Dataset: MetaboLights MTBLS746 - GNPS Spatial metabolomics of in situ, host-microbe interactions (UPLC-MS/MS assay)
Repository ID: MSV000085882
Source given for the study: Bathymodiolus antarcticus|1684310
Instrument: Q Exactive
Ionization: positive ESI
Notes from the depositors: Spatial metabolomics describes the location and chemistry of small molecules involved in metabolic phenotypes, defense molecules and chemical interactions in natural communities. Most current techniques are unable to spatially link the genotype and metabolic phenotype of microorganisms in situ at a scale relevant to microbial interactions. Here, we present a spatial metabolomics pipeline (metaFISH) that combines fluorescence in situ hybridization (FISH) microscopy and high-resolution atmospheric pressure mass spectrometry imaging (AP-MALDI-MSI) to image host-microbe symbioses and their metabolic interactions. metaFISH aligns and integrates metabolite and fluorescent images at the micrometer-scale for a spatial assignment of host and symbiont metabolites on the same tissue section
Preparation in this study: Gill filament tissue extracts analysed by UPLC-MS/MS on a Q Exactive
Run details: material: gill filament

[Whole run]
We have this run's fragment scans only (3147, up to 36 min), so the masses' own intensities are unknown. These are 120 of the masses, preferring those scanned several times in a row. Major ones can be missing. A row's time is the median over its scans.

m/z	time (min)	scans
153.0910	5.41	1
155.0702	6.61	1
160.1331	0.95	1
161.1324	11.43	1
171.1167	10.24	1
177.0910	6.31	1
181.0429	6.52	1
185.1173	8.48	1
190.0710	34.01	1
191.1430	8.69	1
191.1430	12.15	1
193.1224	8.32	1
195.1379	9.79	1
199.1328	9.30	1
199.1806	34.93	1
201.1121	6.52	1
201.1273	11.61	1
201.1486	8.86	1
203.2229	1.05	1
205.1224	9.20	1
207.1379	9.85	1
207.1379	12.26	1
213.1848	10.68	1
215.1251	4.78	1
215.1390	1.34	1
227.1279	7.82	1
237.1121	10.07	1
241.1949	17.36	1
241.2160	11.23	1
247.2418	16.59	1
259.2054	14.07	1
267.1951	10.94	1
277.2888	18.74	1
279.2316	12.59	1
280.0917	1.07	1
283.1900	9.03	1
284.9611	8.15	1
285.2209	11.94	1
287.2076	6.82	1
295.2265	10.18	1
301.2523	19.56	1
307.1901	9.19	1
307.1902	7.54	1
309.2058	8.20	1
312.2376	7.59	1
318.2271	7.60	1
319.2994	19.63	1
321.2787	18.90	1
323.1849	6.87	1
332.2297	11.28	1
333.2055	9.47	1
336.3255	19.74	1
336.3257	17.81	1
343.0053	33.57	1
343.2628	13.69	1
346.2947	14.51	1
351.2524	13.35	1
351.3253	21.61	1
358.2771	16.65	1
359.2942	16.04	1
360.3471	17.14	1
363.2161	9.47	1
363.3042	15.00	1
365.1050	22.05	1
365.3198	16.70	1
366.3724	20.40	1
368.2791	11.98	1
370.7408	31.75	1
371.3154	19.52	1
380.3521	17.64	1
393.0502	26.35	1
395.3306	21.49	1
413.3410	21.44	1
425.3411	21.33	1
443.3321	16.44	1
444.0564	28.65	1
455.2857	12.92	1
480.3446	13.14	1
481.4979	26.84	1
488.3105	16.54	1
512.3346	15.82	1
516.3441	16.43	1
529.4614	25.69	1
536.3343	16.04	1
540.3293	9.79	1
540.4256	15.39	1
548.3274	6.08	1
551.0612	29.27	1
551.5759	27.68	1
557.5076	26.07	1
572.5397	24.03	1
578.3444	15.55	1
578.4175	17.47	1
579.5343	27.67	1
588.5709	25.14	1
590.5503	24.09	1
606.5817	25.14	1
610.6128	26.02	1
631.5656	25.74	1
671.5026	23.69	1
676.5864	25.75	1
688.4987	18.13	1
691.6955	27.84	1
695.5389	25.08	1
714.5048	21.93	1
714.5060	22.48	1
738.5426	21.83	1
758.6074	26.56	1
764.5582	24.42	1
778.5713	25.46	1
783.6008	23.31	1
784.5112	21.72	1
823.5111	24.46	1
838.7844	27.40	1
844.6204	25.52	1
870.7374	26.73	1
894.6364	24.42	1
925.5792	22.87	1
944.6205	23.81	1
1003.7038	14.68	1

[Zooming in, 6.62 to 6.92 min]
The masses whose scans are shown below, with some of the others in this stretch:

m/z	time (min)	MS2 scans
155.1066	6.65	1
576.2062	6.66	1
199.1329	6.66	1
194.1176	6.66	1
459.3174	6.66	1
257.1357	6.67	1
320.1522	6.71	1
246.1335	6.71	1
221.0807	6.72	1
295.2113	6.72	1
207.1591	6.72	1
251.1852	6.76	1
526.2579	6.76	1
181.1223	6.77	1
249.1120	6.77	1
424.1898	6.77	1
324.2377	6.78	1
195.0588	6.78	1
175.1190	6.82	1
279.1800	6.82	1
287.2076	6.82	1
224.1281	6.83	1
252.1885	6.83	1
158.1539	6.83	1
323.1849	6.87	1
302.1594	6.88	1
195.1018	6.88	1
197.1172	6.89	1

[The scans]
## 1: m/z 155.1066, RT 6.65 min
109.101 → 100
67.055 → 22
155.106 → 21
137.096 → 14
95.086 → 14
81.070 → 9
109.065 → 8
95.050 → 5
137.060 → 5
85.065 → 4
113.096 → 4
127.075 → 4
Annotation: Ion C9H15O2+, likely [M+H]+ of C9H14O2; structure open.
Fragment ions: 67.055 = C5H7+ loss of C4H8O2 | 81.070 = C6H9+ loss of C3H6O2 | 85.065 = C5H9O+ loss of C4H6O | 95.050 = C6H7O+ loss of C3H8O | 95.086 = C7H11+ loss of C2H4O2 | 109.065 = C7H9O+ loss of C2H6O | 109.101 = C8H13+ loss of CH2O2 | 113.096 = C7H13O+ loss of C2H2O | 127.075 = C7H11O2+ loss of C2H4 | 137.096 = C9H13O+ loss of H2O | 155.106 = C9H15O2+ (precursor)
Chance of each structure for C9H14O2 [M+H]+: 5-pent-1-enyloxolan-2-one, CCCC=CC1CCC(=O)O1 0.11 | other 0.89

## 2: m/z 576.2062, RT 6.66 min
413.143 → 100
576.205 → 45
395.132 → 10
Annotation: Tentative composition C27H31N5NaO8+. This ion alone may not settle the call.

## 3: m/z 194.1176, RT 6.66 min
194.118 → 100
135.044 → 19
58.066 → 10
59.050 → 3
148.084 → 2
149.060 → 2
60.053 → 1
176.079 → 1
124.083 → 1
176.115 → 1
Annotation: Ion C11H16NO2+, likely [M+H]+ of C11H15NO2; structure open.
Fragment ions: 58.066 = C3H8N+ loss of C8H8O2 | 59.050 = C3H7O+ loss of C8H9NO | 135.044 = C8H7O2+ loss of C3H9N | 149.060 = C9H9O2+ loss of C2H7N | 194.118 = C11H16NO2+ (precursor)
Chance of each structure for C11H15NO2 [M+H]+: 1,3-Benzodioxolylbutanamine, CCC(N)Cc1ccc2c(c1)OCO2 0.13 | other 0.87

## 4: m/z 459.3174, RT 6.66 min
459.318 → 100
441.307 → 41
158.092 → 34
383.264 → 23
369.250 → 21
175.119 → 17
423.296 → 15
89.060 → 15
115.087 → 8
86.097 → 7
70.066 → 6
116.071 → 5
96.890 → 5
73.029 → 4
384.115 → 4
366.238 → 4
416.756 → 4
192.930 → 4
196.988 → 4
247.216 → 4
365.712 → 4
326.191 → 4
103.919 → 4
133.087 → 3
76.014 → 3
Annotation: Tentative composition C22H43N4O6+.
Fragment ions: 70.066 = C4H8N+ | 73.029 = C3H5O2+ | 86.097 = C5H12N+ | 115.087 = C5H11N2O+ | 116.071 = C5H10NO2+ | 158.092 = C6H12N3O2+ | 175.119 = C6H15N4O2+ | 369.250 = C18H33N4O4+ loss of C4H10O2 | 441.307 = C22H41N4O5+ loss of H2O | 459.318 = C22H43N4O6+ (precursor)

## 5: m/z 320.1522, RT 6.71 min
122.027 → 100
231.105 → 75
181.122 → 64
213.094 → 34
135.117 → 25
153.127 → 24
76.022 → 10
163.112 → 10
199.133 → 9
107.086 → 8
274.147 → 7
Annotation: Ion C14H26NO5S+, likely [M+H]+ of C14H25NO5S; structure open. Likely class: Carboxylic acids and derivatives.
Fragment ions: 76.022 = C2H6NS+ | 107.086 = C8H11+ | 122.027 = C3H8NO2S+ loss of C11H18O3 | 135.117 = C10H15+ loss of C4H11NO5S | 153.127 = C10H17O+ loss of C4H9NO4S | 163.112 = C11H15O+ | 181.122 = C11H17O2+ loss of C3H9NO3S | 199.133 = C11H19O3+ loss of C3H7NO2S | 213.094 = C11H17O2S+ loss of C3H9NO3 | 231.105 = C11H19O3S+ loss of C3H7NO2 | 274.147 = C13H24NO3S+ loss of CH2O2
Chance of each structure for C14H25NO5S [M+H]+: NC(CSC(CC=O)CCCCCCCC(=O)O)C(=O)O (in silico) 0.08 | NC(CSCCC(=O)CCCCCCCC(=O)O)C(=O)O (in silico) 0.05 | other 0.87

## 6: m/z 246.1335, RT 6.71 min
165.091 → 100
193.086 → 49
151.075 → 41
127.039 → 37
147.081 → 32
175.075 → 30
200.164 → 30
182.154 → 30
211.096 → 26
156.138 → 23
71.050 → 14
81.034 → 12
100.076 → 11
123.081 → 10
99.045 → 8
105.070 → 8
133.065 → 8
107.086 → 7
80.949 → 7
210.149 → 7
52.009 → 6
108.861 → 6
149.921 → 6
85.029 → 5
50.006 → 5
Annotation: Ion formula C11H20NO5+; adduct and structure open.
Fragment ions: 71.050 = C4H7O+ loss of C7H13NO4 | 81.034 = C5H5O+ loss of C6H15NO4 | 85.029 = C4H5O2+ loss of C7H15NO3 | 99.045 = C5H7O2+ loss of C6H13NO3 | 105.070 = C8H9+ | 107.086 = C8H11+ loss of C3H9NO5 | 123.081 = C8H11O+ loss of C3H9NO4 | 127.039 = C6H7O3+ loss of C5H13NO2 | 133.065 = C9H9O+ | 147.081 = C10H11O+ | 151.075 = C9H11O2+ | 156.138 = C9H18NO+ loss of C2H2O4 | 165.091 = C10H13O2+ | 175.075 = C11H11O2+ | 193.086 = C11H13O3+ loss of 2 H2O + NH3 | 211.096 = C11H15O4+ loss of H2O + NH3

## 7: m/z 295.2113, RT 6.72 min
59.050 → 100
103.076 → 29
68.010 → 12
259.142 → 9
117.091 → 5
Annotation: Ion C14H31O6+, likely [M+H]+ of C14H30O6; structure open. Likely class: Organooxygen compounds.
Fragment ions: 59.050 = C3H7O+ | 103.076 = C5H11O2+ loss of C9H20O4 | 117.091 = C6H13O2+ loss of C8H18O4
Chance of each structure for C14H30O6 [M+H]+: COCCOCCCOCCCOCCOCCOC (in silico) 0.08 | CC(O)COCC(C)OCCOC(C)COCC(C)O 0.06 | CC(O)COC(C)COCCOCC(C)OCC(C)O 0.05 | OCCCOCCCOCCCOCCOCCCO (in silico) 0.03 | other 0.78

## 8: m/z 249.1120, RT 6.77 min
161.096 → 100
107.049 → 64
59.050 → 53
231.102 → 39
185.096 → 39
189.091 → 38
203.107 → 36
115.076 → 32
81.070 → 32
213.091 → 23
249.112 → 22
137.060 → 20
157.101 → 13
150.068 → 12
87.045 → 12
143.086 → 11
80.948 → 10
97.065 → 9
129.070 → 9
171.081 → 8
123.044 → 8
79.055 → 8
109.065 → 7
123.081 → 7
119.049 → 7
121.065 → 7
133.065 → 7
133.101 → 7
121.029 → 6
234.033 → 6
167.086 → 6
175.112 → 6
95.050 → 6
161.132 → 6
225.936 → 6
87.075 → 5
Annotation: Ion formula C14H17O4+; adduct and structure open.
Fragment ions: 59.050 = C3H7O+ loss of C11H10O3 | 79.055 = C6H7+ loss of C8H10O4 | 81.070 = C6H9+ loss of C8H8O4 | 87.045 = C4H7O2+ loss of C10H10O2 | 95.050 = C6H7O+ loss of C8H10O3 | 97.065 = C6H9O+ loss of C8H8O3 | 107.049 = C7H7O+ loss of C7H10O3 | 109.065 = C7H9O+ loss of C7H8O3 | 115.076 = C6H11O2+ loss of C8H6O2 | 119.049 = C8H7O+ loss of C6H10O3 | 121.029 = C7H5O2+ loss of C7H12O2 | 121.065 = C8H9O+ loss of C6H8O3 | 123.044 = C7H7O2+ loss of C7H10O2 | 123.081 = C8H11O+ loss of C6H6O3 | 129.070 = C10H9+ loss of C4H8O4 | 133.065 = C9H9O+ loss of C5H8O3 | 133.101 = C10H13+ loss of C4H4O4 | 137.060 = C8H9O2+ loss of C6H8O2 | 143.086 = C11H11+ loss of C3H6O4 | 150.068 = C9H10O2+• | 157.101 = C12H13+ loss of C2H4O4 | 161.096 = C11H13O+ loss of C3H4O3 | 161.132 = C12H17+ loss of C2O4 | 167.086 = C13H11+ | 171.081 = C12H11O+ loss of C2H6O3 | 175.112 = C12H15O+ loss of C2H2O3 | 185.096 = C13H13O+ loss of CH2O2 + H2O | 189.091 = C12H13O2+ loss of C2H4O2 | 203.107 = C13H15O2+ loss of CH2O2 | 213.091 = C14H13O2+ loss of 2 H2O | 231.102 = C14H15O3+ loss of H2O | 249.112 = C14H17O4+ (precursor)

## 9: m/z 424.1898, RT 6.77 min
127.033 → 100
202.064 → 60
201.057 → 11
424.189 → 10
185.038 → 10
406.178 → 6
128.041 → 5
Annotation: Formula candidates: C20H30N3O5S+ 0.68. Top candidate: [M+H]+ of C20H29N3O5S. Under C20H30N3O5S+: assigned product ions: 202.064 C7H12N3O2S+, 185.038 C7H9N2O2S+, 127.033 C5H7N2S+.

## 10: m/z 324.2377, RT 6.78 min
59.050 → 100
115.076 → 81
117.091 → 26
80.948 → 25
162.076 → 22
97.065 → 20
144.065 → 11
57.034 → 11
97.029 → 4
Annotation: Ion formula C15H34NO6+; adduct and structure open.
Fragment ions: 57.034 = C3H5O+ | 59.050 = C3H7O+ | 97.029 = C5H5O2+ | 97.065 = C6H9O+ | 115.076 = C6H11O2+ | 117.091 = C6H13O2+ | 162.076 = C6H12NO4+

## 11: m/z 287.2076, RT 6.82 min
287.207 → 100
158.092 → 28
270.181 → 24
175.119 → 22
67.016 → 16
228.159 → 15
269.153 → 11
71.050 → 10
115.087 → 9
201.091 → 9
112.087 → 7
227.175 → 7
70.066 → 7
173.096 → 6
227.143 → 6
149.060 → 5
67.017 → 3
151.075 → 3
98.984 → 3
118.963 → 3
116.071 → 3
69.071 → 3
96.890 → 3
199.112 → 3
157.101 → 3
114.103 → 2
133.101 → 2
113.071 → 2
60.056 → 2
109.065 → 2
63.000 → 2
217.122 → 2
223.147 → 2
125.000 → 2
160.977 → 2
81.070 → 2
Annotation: Ion C13H27N4O3+, likely [M+H]+ of C13H26N4O3; structure open. Likely class: Carboxylic acids and derivatives.
Fragment ions: 67.017 = C4H3O+ | 69.071 = C5H9+ | 70.066 = C4H8N+ | 71.050 = C4H7O+ | 81.070 = C6H9+ | 109.065 = C7H9O+ loss of C6H18N4O2 | 112.087 = C5H10N3+ loss of C8H17NO3 | 113.071 = C5H9N2O+ loss of C8H18N2O2 | 114.103 = C5H12N3+ loss of C8H15NO3 | 115.087 = C5H11N2O+ loss of C8H16N2O2 | 116.071 = C5H10NO2+ loss of C8H17N3O | 133.101 = C10H13+ | 149.060 = C9H9O2+ | 151.075 = C9H11O2+ | 158.092 = C6H12N3O2+ loss of C7H15NO | 175.119 = C6H15N4O2+ loss of C7H12O | 227.175 = C12H23N2O2+ loss of CH4N2O | 287.207 = C13H27N4O3+ (precursor)
Chance of each structure for C13H26N4O3 [M+H]+: CCCCCCC(=O)NC(CCCNC(=N)N)C(=O)O (in silico) 0.11 | other 0.89

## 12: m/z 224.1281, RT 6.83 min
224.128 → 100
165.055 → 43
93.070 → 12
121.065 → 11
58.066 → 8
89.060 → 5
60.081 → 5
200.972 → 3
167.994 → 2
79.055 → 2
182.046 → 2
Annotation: Ion formula C12H18NO3+; adduct and structure open.
Fragment ions: 58.066 = C3H8N+ loss of C9H10O3 | 60.081 = C3H10N+ loss of C9H8O3 | 79.055 = C6H7+ loss of C6H11NO3 | 93.070 = C7H9+ loss of C5H9NO3 | 121.065 = C8H9O+ loss of C4H9NO2 | 165.055 = C9H9O3+ loss of C3H9N | 224.128 = C12H18NO3+ (precursor)

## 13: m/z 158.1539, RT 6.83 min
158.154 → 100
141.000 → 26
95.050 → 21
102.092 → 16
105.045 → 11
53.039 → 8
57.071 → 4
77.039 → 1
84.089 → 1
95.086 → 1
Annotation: Ion C9H20NO+, likely [M+H]+ of C9H19NO; structure open.

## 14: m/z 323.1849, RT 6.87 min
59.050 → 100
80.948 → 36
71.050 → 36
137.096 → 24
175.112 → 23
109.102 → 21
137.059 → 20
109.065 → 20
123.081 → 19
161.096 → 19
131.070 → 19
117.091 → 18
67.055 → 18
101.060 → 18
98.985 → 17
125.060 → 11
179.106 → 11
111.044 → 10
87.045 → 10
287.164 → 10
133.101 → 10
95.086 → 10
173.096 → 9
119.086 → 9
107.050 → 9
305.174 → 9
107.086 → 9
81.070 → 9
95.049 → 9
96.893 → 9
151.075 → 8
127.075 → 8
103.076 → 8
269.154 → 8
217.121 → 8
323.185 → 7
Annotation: Ion C18H27O5+, likely [M+H]+ of C18H26O5; structure open.
Fragment ions: 59.050 = C3H7O+ | 67.055 = C5H7+ | 71.050 = C4H7O+ | 81.070 = C6H9+ | 87.045 = C4H7O2+ | 95.049 = C6H7O+ | 95.086 = C7H11+ | 101.060 = C5H9O2+ | 103.076 = C5H11O2+ | 107.050 = C7H7O+ | 107.086 = C8H11+ | 109.065 = C7H9O+ | 109.102 = C8H13+ | 111.044 = C6H7O2+ | 117.091 = C6H13O2+ | 119.086 = C9H11+ | 123.081 = C8H11O+ | 125.060 = C7H9O2+ loss of C11H18O3 | 127.075 = C7H11O2+ loss of C11H16O3 | 131.070 = C6H11O3+ loss of C12H16O2 | 133.101 = C10H13+ loss of C8H14O5 | 137.059 = C8H9O2+ loss of C10H18O3 | 137.096 = C9H13O+ loss of C9H14O4 | 151.075 = C9H11O2+ loss of C9H16O3 | 161.096 = C11H13O+ loss of C7H14O4 | 173.096 = C12H13O+ loss of C6H14O4 | 175.112 = C12H15O+ loss of C6H12O4 | 179.106 = C11H15O2+ loss of C7H12O3 | 269.154 = C18H21O2+ loss of 3 H2O | 287.164 = C18H23O3+ loss of 2 H2O | 323.185 = C18H27O5+ (precursor)

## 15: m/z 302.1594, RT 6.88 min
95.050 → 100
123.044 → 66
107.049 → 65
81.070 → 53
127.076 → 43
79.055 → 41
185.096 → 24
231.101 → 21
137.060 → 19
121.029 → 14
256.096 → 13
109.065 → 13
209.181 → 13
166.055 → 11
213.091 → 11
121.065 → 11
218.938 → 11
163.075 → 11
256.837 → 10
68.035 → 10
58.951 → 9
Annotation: Ion C14H24NO6+, likely [M+NH4]+ of C14H20O6; structure open.
Fragment ions: 79.055 = C6H7+ | 81.070 = C6H9+ | 95.050 = C6H7O+ | 107.049 = C7H7O+ loss of C7H17NO5 | 109.065 = C7H9O+ loss of C7H15NO5 | 121.029 = C7H5O2+ | 121.065 = C8H9O+ loss of C6H15NO5 | 123.044 = C7H7O2+ loss of C7H17NO4 | 127.076 = C7H11O2+ loss of C7H13NO4 | 137.060 = C8H9O2+ loss of C6H15NO4 | 163.075 = C10H11O2+ | 185.096 = C13H13O+ | 213.091 = C14H13O2+ | 231.101 = C14H15O3+

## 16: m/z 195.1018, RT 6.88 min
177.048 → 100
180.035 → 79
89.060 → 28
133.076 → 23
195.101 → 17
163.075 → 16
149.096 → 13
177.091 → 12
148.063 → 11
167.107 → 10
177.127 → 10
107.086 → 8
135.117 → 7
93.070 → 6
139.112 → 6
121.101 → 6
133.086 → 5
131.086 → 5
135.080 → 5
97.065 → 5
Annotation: Tentative composition C11H15O3+. Much of the strong signal is not assigned to this ion.

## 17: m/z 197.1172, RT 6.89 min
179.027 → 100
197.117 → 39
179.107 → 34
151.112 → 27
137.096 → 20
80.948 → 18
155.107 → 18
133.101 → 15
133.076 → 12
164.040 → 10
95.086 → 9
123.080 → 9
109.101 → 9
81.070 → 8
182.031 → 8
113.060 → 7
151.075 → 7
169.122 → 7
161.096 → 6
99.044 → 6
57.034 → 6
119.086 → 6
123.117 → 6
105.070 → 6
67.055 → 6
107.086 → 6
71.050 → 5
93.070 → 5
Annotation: Ion formula C11H17O3+; adduct and structure open.

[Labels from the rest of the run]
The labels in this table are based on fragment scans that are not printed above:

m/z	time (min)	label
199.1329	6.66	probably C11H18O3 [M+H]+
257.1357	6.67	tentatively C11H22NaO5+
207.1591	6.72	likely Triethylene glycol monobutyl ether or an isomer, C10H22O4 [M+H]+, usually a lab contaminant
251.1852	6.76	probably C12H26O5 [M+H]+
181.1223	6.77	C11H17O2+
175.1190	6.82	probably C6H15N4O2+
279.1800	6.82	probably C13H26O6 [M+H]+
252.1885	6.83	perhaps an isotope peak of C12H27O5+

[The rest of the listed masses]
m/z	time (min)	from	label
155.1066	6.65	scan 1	probably C9H14O2 [M+H]+
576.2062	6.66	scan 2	tentatively C27H31N5NaO8+
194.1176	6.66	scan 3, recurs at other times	probably C11H15NO2 [M+H]+ (perhaps background, or a peak's tail)
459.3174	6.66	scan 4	tentatively C22H43N4O6+
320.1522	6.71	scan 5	probably C14H25NO5S [M+H]+
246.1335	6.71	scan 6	C11H20NO5+
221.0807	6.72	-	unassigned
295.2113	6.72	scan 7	probably C14H30O6 [M+H]+
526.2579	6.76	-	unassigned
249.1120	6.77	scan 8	C14H17O4+
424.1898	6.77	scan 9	unassigned
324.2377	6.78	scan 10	C15H34NO6+
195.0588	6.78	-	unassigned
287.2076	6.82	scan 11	probably C13H26N4O3 [M+H]+
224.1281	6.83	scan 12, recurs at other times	C12H18NO3+ (perhaps background, or a peak's tail)
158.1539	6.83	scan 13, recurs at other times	probably C9H19NO [M+H]+ (perhaps background, or a peak's tail)
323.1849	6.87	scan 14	probably C18H26O5 [M+H]+
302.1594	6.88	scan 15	probably C14H20O6 [M+NH4]+
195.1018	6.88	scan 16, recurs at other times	tentatively C11H15O3+ (the spectrum may be mixed) (perhaps background, or a peak's tail)
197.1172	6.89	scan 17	probably C11H17O3+